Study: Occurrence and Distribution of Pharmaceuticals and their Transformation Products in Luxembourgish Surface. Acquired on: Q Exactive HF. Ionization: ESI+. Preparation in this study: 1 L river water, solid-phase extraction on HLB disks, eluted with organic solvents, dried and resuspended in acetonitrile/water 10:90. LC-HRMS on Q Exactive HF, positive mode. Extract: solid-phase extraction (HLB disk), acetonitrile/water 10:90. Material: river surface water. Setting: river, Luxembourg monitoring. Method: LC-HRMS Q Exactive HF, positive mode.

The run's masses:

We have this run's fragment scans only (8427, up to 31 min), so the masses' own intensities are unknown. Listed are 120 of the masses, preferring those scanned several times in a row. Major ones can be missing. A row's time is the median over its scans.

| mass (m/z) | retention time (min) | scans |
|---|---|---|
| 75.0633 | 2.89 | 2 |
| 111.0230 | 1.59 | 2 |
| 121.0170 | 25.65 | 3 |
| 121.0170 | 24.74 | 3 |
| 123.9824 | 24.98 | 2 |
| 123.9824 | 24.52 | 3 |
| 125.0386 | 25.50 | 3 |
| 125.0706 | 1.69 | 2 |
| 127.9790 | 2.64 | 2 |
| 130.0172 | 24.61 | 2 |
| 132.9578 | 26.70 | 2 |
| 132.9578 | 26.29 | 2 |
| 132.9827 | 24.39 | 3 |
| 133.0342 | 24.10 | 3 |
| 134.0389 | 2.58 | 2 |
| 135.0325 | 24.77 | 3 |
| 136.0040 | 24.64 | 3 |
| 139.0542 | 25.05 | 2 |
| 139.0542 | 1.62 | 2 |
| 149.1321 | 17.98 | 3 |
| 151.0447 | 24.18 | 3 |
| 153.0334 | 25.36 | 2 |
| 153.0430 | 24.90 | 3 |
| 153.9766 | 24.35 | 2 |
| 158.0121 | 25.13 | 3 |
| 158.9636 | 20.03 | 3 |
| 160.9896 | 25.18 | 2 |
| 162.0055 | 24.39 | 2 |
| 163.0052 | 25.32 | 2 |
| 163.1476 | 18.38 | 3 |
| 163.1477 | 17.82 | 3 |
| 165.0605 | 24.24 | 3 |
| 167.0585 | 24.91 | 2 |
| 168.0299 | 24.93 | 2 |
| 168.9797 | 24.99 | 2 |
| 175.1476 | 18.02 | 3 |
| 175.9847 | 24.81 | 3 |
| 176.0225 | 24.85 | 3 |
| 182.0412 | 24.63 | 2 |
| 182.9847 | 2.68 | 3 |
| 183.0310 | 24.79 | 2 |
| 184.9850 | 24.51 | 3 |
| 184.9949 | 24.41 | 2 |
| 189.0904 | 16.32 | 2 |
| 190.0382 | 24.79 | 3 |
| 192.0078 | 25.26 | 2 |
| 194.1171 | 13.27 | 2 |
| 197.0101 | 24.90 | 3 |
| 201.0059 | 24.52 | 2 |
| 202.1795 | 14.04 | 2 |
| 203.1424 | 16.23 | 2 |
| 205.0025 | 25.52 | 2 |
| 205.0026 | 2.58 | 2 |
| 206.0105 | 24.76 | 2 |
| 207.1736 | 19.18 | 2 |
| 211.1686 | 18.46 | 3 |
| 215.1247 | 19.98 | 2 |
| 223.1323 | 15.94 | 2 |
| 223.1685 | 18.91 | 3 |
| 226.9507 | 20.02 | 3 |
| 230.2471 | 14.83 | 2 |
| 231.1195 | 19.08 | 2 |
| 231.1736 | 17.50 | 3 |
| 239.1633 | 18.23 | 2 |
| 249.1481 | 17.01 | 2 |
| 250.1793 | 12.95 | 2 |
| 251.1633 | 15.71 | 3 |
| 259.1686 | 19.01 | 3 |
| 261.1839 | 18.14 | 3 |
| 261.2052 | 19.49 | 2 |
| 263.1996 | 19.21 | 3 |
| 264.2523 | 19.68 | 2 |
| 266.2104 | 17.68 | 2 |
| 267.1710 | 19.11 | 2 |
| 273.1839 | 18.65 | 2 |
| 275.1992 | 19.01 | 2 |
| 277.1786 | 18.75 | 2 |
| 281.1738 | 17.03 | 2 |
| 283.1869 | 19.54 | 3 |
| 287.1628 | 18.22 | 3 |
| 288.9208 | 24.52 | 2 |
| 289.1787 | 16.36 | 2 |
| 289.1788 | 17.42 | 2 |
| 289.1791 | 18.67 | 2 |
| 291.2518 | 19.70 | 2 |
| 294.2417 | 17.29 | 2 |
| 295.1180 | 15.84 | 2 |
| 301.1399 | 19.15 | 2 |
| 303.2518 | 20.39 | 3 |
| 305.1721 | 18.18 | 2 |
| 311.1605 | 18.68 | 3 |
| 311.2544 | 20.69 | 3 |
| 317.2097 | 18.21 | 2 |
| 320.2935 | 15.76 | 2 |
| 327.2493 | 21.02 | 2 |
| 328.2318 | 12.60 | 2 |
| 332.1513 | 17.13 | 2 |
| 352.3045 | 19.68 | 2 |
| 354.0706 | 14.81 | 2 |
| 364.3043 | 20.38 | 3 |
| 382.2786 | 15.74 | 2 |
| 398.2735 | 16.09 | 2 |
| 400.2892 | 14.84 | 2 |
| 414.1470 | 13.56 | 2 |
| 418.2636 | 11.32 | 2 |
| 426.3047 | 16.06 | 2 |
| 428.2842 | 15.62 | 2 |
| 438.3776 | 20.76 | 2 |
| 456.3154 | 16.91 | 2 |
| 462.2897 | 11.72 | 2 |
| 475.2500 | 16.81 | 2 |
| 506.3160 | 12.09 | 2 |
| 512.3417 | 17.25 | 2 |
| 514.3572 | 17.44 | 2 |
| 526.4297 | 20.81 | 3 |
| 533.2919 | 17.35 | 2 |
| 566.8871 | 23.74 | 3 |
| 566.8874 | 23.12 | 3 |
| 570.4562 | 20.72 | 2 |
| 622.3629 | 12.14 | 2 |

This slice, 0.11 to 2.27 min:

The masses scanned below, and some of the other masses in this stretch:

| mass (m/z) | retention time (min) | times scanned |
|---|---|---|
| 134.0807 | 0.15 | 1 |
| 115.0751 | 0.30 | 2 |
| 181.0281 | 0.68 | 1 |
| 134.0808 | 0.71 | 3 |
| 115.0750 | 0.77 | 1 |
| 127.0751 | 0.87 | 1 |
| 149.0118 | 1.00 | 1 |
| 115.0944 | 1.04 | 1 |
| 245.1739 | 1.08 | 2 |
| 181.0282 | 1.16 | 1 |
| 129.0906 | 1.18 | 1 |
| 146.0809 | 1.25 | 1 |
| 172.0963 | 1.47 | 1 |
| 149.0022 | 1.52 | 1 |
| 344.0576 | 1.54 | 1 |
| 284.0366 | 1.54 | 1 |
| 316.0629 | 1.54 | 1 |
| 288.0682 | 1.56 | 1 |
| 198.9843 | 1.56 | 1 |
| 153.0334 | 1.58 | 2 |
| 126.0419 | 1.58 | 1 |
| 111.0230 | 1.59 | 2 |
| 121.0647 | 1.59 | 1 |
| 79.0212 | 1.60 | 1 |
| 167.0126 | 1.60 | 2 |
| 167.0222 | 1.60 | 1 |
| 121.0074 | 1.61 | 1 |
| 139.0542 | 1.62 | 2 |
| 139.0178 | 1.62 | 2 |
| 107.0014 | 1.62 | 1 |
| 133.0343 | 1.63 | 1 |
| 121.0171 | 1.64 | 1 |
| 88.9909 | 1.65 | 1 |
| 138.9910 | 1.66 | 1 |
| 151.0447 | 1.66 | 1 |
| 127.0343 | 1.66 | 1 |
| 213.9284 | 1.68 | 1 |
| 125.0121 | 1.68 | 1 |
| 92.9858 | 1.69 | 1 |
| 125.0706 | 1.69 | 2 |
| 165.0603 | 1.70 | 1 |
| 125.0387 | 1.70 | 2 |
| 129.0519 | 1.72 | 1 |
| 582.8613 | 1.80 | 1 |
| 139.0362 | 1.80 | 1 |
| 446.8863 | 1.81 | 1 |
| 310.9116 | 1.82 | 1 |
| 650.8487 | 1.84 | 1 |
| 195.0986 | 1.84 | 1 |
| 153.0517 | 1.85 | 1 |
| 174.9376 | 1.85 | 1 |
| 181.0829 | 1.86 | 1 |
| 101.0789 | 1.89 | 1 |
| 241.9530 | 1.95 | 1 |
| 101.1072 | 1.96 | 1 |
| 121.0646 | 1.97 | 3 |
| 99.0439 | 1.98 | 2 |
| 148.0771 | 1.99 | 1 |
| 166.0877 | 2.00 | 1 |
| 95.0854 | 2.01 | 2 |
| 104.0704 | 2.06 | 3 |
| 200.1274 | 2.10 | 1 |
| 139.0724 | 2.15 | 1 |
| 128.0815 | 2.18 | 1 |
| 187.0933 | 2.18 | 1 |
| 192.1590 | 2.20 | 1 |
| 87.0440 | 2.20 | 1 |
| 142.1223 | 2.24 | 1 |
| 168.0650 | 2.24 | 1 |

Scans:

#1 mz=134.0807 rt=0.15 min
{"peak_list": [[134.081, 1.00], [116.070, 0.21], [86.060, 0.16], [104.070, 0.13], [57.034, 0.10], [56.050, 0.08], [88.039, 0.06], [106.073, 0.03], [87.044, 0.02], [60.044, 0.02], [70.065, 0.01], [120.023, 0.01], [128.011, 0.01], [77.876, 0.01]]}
Likely formula C5H11NO3 ([M+H]+, ion C5H12NO3+). Confidence 0.95.
Peaks: 56.050 C3H6N+ | 57.034 C3H5O+ | 60.044 C2H6NO+ | 70.065 C4H8N+ | 86.060 C4H8NO+ | 87.044 C4H7O2+ | 88.039 C3H6NO2+ | 104.070 C4H10NO2+ | 116.070 C5H10NO2+ | 134.081 C5H12NO3+ precursor
Candidates for C5H11NO3 [M+H]+, with the chance of each: [4-(hydroxymethyl)-1,3-oxazolidin-4-yl]methanol, OCC1(CO)COCN1 (0.18) | 6-amino-1,3-dioxepan-5-ol, NC1COCOCC1O (0.05) | not listed (0.77)

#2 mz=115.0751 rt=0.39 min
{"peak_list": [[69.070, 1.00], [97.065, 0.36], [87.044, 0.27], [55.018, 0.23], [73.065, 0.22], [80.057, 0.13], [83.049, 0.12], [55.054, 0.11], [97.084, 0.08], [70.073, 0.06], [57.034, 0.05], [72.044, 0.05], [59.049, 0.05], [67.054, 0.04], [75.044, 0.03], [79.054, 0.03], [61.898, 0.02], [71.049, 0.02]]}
Likely formula C6H10O2 ([M+H]+, ion C6H11O2+). Confidence 0.98.
Peaks: 55.018 C3H3O+ | 55.054 C4H7+ | 57.034 C3H5O+ | 59.049 C3H7O+ | 69.070 C5H9+ | 73.065 C4H9O+ | 83.049 C5H7O+ | 87.044 C4H7O2+ | 97.065 C6H9O+
Candidates for C6H10O2 [M+H]+, with the chance of each: Caprolactone, O=C1CCCCCO1 (0.26) | 3-hexenoic acid, CCC=CCC(=O)O (0.09) | 5-Hexanolide, CC1CCCC(=O)O1 (0.04) | 4-Methyl-2-pentenoic acid, CC(C)C=CC(=O)O (0.04) | not listed (0.57)

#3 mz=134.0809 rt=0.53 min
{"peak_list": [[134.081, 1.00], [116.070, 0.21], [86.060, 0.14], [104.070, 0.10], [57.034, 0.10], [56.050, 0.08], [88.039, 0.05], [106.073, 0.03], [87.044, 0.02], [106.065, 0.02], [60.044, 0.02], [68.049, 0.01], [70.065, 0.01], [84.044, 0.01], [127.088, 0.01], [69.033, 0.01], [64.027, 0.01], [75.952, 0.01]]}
Likely formula C5H11NO3 ([M+H]+, ion C5H12NO3+). Confidence 0.95.
Peaks: 56.050 C3H6N+ | 57.034 C3H5O+ | 60.044 C2H6NO+ | 68.049 C4H6N+ | 69.033 C4H5O+ | 70.065 C4H8N+ | 84.044 C4H6NO+ | 86.060 C4H8NO+ | 87.044 C4H7O2+ | 88.039 C3H6NO2+ | 104.070 C4H10NO2+ | 116.070 C5H10NO2+ | 134.081 C5H12NO3+ precursor
Candidates for C5H11NO3 [M+H]+, with the chance of each: [4-(hydroxymethyl)-1,3-oxazolidin-4-yl]methanol, OCC1(CO)COCN1 (0.18) | 6-amino-1,3-dioxepan-5-ol, NC1COCOCC1O (0.05) | not listed (0.77)

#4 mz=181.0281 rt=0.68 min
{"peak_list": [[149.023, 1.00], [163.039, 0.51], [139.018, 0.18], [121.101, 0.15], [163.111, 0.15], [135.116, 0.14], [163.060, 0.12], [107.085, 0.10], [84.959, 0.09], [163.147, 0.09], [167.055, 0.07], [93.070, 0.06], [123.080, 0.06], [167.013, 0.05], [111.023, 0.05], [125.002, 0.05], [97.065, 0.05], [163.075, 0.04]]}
Probably not a sample metabolite as such: iron adduct ion, FeC6H14ONa+. This scan alone may not settle the call. Confidence 0.84.

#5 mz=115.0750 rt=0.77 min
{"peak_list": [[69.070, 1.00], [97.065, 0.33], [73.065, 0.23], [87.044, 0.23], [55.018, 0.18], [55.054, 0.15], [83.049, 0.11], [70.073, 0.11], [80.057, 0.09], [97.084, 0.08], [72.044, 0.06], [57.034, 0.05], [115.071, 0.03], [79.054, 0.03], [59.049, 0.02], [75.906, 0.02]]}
Likely formula C6H10O2 ([M+H]+, ion C6H11O2+). Confidence 0.98.
Peaks: 55.018 C3H3O+ | 55.054 C4H7+ | 57.034 C3H5O+ | 69.070 C5H9+ | 73.065 C4H9O+ | 83.049 C5H7O+ | 87.044 C4H7O2+ | 97.065 C6H9O+
Candidates for C6H10O2 [M+H]+, with the chance of each: Caprolactone, O=C1CCCCCO1 (0.26) | 3-hexenoic acid, CCC=CCC(=O)O (0.09) | 5-Hexanolide, CC1CCCC(=O)O1 (0.04) | 4-Methyl-2-pentenoic acid, CC(C)C=CC(=O)O (0.04) | not listed (0.57)

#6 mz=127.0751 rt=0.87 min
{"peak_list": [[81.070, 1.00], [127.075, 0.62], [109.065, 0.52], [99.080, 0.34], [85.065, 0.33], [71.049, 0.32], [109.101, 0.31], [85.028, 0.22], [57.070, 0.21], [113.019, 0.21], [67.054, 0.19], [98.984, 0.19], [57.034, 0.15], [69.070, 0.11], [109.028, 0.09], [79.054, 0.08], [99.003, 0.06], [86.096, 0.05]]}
Likely formula C7H10O2 ([M+H]+, ion C7H11O2+). Confidence 0.86.
Peaks: 57.034 C3H5O+ | 57.070 C4H9+ | 67.054 C5H7+ | 69.070 C5H9+ | 71.049 C4H7O+ | 79.054 C6H7+ | 81.070 C6H9+ | 85.028 C4H5O2+ | 85.065 C5H9O+ | 99.080 C6H11O+ | 109.065 C7H9O+ | 127.075 C7H11O2+ precursor
Candidates for C7H10O2 [M+H]+, with the chance of each: 5-methylhex-4-ene-2,3-dione, CC(=O)C(=O)C=C(C)C (0.08) | 2-oxohept-3-enal, CCCC=CC(=O)C=O (0.06) | CC1CC(C)C(=O)C1=O (0.06) | 2-methylhex-2-enedial, CC(C=O)=CCCC=O (0.05) | not listed (0.75)

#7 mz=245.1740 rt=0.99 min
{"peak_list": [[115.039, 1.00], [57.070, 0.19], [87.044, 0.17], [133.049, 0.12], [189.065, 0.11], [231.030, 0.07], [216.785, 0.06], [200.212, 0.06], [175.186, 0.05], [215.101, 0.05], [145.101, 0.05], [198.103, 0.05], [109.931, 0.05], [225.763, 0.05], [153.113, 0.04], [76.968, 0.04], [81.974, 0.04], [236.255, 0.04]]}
Formula candidates: C13H25O4+ 0.27. By mass alone: 115.039 C5H7O3+, 87.044 C4H7O2+, 57.070 C4H9+.

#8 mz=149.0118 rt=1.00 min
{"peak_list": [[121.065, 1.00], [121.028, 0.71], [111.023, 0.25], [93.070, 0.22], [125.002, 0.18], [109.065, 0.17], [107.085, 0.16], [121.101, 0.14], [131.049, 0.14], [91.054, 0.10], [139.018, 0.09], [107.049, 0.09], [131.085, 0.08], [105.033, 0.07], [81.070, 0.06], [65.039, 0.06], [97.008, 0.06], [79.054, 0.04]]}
Not annotated.

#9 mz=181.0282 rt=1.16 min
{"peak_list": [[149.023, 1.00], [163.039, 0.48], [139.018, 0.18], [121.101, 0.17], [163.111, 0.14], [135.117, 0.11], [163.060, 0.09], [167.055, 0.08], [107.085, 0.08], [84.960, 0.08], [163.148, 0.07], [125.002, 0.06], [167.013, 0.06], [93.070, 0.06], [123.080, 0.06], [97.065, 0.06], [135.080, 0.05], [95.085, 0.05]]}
Reads as inorganic or metal-containing ion. This scan alone may not settle the call. Confidence 0.78.

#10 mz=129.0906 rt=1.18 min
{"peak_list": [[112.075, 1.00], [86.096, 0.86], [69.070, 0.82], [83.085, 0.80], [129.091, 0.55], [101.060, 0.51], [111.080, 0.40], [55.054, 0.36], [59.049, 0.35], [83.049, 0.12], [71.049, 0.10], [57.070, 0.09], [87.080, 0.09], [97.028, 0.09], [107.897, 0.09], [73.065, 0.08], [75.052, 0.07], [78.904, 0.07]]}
Neutral losses: H2O to 111.080, C2H4 to 101.060, CH2O2 to 83.085, C2H4O2 to 69.070. By mass alone: 83.085 C6H11+, 69.070 C5H9+, 59.049 C3H7O+, 57.070 C4H9+, 55.054 C4H7+.

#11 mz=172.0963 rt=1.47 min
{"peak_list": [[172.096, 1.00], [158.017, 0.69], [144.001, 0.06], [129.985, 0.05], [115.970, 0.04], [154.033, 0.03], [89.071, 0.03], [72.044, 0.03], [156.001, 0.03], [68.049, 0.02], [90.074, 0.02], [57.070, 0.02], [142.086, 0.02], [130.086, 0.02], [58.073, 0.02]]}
Composition C8H14NO3+; not identified further. May be an in-source fragment.

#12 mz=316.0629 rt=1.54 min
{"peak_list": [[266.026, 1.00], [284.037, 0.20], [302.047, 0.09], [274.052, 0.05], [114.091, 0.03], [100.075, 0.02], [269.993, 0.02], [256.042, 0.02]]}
Formula candidates: C16H14NO4S+ 0.78. Top candidate: [M+H]+ of C16H13NO4S. Assuming C16H14NO4S+: assigned product ions: 302.047 C15H12NO4S+, 284.037 C15H10NO3S+, 274.052 C14H12NO3S+, 266.026 C15H8NO2S+. Neutral losses: CH4O to 284.037.

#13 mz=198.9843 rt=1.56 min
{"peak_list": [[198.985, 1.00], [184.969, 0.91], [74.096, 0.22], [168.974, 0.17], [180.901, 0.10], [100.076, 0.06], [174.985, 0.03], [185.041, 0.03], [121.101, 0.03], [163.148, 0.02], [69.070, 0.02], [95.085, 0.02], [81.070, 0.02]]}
Neutral losses: CH2O to 168.974.

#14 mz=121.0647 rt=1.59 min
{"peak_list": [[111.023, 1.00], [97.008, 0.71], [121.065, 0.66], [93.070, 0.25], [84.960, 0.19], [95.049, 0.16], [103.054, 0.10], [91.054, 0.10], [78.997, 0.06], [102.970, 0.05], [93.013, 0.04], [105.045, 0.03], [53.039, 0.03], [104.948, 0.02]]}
Composition C8H9O+; not identified further. Some main peaks are unassigned, so the spectrum may be mixed.

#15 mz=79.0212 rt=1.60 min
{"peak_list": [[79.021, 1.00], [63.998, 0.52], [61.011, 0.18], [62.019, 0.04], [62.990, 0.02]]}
Dimethyl sulfoxide, C[S+](C)[O-]; C2H6OS, [M+H]+. No standard was run. Confidence 0.90.
Peaks: 61.011 C2H5S+ | 79.021 C2H7OS+ precursor
Candidates for C2H6OS [M+H]+, with the chance of each: Dimethyl sulfoxide, C[S+](C)[O-] (0.90) | not listed (0.10)

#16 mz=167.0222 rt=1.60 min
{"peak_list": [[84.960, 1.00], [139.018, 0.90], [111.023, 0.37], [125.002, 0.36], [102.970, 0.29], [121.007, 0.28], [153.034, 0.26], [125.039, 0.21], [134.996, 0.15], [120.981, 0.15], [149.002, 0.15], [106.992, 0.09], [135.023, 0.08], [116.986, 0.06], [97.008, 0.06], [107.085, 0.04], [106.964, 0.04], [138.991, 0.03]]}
Probably not a sample metabolite as such: calcium adduct ion, CaC3H11O5+. Confidence 0.53.

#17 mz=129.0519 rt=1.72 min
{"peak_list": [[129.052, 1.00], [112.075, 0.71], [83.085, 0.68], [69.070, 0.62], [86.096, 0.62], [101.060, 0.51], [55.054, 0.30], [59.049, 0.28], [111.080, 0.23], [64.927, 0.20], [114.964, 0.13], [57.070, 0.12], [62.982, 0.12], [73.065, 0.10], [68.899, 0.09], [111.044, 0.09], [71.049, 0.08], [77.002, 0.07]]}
By mass alone: 59.049 C3H7O+, 57.070 C4H9+.

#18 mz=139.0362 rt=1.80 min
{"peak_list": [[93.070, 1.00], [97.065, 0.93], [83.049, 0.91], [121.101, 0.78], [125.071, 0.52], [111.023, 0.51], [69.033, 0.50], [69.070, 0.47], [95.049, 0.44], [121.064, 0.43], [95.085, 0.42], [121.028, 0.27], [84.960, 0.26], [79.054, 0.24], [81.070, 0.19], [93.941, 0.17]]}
Best ion formula, uncertain: C7H7O3+.

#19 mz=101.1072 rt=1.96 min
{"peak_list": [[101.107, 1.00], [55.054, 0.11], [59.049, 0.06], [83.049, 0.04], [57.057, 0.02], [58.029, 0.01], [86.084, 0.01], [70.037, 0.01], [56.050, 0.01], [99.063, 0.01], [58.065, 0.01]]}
Likely formula C5H12N2 ([M+H]+, ion C5H13N2+).

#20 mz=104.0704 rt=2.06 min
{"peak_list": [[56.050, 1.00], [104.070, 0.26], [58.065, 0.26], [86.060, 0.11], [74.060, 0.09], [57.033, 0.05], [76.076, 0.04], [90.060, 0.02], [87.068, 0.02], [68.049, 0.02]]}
Composition C4H10NO2+; not identified further. Confidence 1.00.
Peaks: 56.050 C3H6N+ | 57.033 C3H5O+ | 58.065 C3H8N+ | 74.060 C3H8NO+ | 86.060 C4H8NO+ | 104.070 C4H10NO2+ precursor

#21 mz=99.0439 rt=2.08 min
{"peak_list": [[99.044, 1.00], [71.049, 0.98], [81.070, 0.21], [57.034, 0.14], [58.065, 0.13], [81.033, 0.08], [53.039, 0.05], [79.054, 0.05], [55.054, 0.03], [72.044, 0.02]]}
Composition C5H7O2+; not identified further. Confidence 1.00.
Peaks: 53.039 C4H5+ | 57.034 C3H5O+ | 71.049 C4H7O+ | 81.033 C5H5O+ | 99.044 C5H7O2+ precursor

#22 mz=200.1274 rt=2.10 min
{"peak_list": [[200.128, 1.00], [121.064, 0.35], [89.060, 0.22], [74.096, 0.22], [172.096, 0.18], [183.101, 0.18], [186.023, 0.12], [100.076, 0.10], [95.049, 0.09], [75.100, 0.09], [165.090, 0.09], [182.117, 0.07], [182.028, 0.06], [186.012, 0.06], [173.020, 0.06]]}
Composition C10H18NO3+; not identified further. Confidence 0.99. Likely class: Phenol ethers.
Peaks: 89.060 C4H9O2+ | 95.049 C6H7O+ | 121.064 C8H9O+ | 165.090 C10H13O2+ | 172.096 C8H14NO3+ | 182.117 C10H16NO2+ | 183.101 C10H15O3+ | 200.128 C10H18NO3+ precursor

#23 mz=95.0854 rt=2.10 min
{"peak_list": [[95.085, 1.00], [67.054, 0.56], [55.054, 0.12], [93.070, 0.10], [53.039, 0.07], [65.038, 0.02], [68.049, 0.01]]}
Composition C7H11+; not identified further. Confidence 1.00.
Peaks: 53.039 C4H5+ | 55.054 C4H7+ | 65.038 C5H5+ | 67.054 C5H7+ | 95.085 C7H11+ precursor

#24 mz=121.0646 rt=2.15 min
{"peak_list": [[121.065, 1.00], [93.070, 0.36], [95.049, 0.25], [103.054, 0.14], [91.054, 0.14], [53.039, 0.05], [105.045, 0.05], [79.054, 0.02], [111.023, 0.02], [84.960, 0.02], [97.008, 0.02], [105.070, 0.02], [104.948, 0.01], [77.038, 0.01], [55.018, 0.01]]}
Composition C8H9O+; not identified further. Confidence 1.00.
Peaks: 53.039 C4H5+ | 79.054 C6H7+ | 91.054 C7H7+ | 93.070 C7H9+ | 95.049 C6H7O+ | 103.054 C8H7+ | 121.065 C8H9O+ precursor

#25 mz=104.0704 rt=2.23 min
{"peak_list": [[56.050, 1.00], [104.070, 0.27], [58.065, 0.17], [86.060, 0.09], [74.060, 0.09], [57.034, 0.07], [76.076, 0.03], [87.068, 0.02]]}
Composition C4H10NO2+; not identified further. Confidence 1.00.
Peaks: 56.050 C3H6N+ | 57.034 C3H5O+ | 58.065 C3H8N+ | 74.060 C3H8NO+ | 86.060 C4H8NO+ | 104.070 C4H10NO2+ precursor

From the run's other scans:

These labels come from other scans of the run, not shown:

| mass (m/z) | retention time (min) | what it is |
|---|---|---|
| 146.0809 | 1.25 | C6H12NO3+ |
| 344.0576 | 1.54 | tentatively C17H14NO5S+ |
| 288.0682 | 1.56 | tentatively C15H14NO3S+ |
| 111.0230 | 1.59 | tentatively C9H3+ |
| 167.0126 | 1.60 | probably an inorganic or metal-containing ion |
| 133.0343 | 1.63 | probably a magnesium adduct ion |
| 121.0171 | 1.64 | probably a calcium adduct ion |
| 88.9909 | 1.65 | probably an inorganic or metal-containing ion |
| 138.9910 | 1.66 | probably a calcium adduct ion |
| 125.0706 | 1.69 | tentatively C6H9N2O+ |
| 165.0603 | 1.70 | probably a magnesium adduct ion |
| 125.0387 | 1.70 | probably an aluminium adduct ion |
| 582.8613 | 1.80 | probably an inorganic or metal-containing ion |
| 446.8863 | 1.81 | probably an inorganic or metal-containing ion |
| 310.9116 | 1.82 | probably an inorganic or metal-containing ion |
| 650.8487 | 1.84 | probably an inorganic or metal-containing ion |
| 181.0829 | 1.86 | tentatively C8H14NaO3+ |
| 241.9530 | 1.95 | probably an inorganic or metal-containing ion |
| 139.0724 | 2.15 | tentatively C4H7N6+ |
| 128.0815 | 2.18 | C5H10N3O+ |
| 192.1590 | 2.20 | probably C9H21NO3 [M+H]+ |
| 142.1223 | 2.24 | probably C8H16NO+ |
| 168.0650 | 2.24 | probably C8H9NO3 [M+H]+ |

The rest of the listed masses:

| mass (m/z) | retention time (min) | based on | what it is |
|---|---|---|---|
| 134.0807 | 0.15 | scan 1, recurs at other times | probably C5H11NO3 [M+H]+ (perhaps background, or a peak's tail) |
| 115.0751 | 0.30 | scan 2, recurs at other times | probably C6H10O2 [M+H]+ (perhaps background, or a peak's tail) |
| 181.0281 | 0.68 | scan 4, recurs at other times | probably an iron adduct ion (perhaps background, or a peak's tail) |
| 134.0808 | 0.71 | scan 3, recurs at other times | probably C5H11NO3 [M+H]+ (perhaps background, or a peak's tail) |
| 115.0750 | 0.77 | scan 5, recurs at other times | probably C6H10O2 [M+H]+ (perhaps background, or a peak's tail) |
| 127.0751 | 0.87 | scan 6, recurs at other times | probably C7H10O2 [M+H]+ (perhaps background, or a peak's tail) |
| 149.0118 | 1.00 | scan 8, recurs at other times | unassigned (perhaps background, or a peak's tail) |
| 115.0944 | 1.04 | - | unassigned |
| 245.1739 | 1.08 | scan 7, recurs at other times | unassigned (perhaps background, or a peak's tail) |
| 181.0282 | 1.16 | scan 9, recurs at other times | probably an inorganic or metal-containing ion (perhaps background, or a peak's tail) |
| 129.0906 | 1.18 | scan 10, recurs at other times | unassigned (perhaps background, or a peak's tail) |
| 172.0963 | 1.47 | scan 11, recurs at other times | probably C8H14NO3+ (perhaps background, or a peak's tail) |
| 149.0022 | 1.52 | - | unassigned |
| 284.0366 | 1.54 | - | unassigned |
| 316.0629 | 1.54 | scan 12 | unassigned |
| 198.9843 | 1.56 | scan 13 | unassigned |
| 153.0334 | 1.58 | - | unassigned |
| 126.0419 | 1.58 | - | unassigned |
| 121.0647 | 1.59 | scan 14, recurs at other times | probably C8H9O+ (the spectrum may be mixed) (perhaps background, or a peak's tail) |
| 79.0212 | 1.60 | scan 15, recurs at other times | Dimethyl sulfoxide, C2H6OS [M+H]+, usually a lab contaminant (perhaps background, or a peak's tail) |
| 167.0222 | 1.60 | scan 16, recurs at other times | probably a calcium adduct ion (perhaps background, or a peak's tail) |
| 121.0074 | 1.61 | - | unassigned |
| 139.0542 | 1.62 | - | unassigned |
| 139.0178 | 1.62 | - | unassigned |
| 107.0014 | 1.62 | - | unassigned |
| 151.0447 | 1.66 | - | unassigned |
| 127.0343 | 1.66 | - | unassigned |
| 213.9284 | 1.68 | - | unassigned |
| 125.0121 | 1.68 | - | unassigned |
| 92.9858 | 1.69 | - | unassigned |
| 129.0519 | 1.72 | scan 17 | unassigned |
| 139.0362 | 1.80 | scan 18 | tentatively C7H7O3+ |
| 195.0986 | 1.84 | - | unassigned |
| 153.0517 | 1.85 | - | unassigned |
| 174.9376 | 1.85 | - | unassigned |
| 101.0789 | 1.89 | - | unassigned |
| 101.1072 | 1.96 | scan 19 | probably C5H12N2 [M+H]+ |
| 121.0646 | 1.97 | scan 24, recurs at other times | C8H9O+ (perhaps background, or a peak's tail) |
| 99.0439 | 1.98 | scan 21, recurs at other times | C5H7O2+ (perhaps background, or a peak's tail) |
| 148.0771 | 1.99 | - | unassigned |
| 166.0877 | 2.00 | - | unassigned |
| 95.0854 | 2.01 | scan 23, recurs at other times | C7H11+ (perhaps background, or a peak's tail) |
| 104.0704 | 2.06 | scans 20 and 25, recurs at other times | C4H10NO2+ (perhaps background, or a peak's tail) |
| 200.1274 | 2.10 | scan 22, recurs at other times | C10H18NO3+ (perhaps background, or a peak's tail) |
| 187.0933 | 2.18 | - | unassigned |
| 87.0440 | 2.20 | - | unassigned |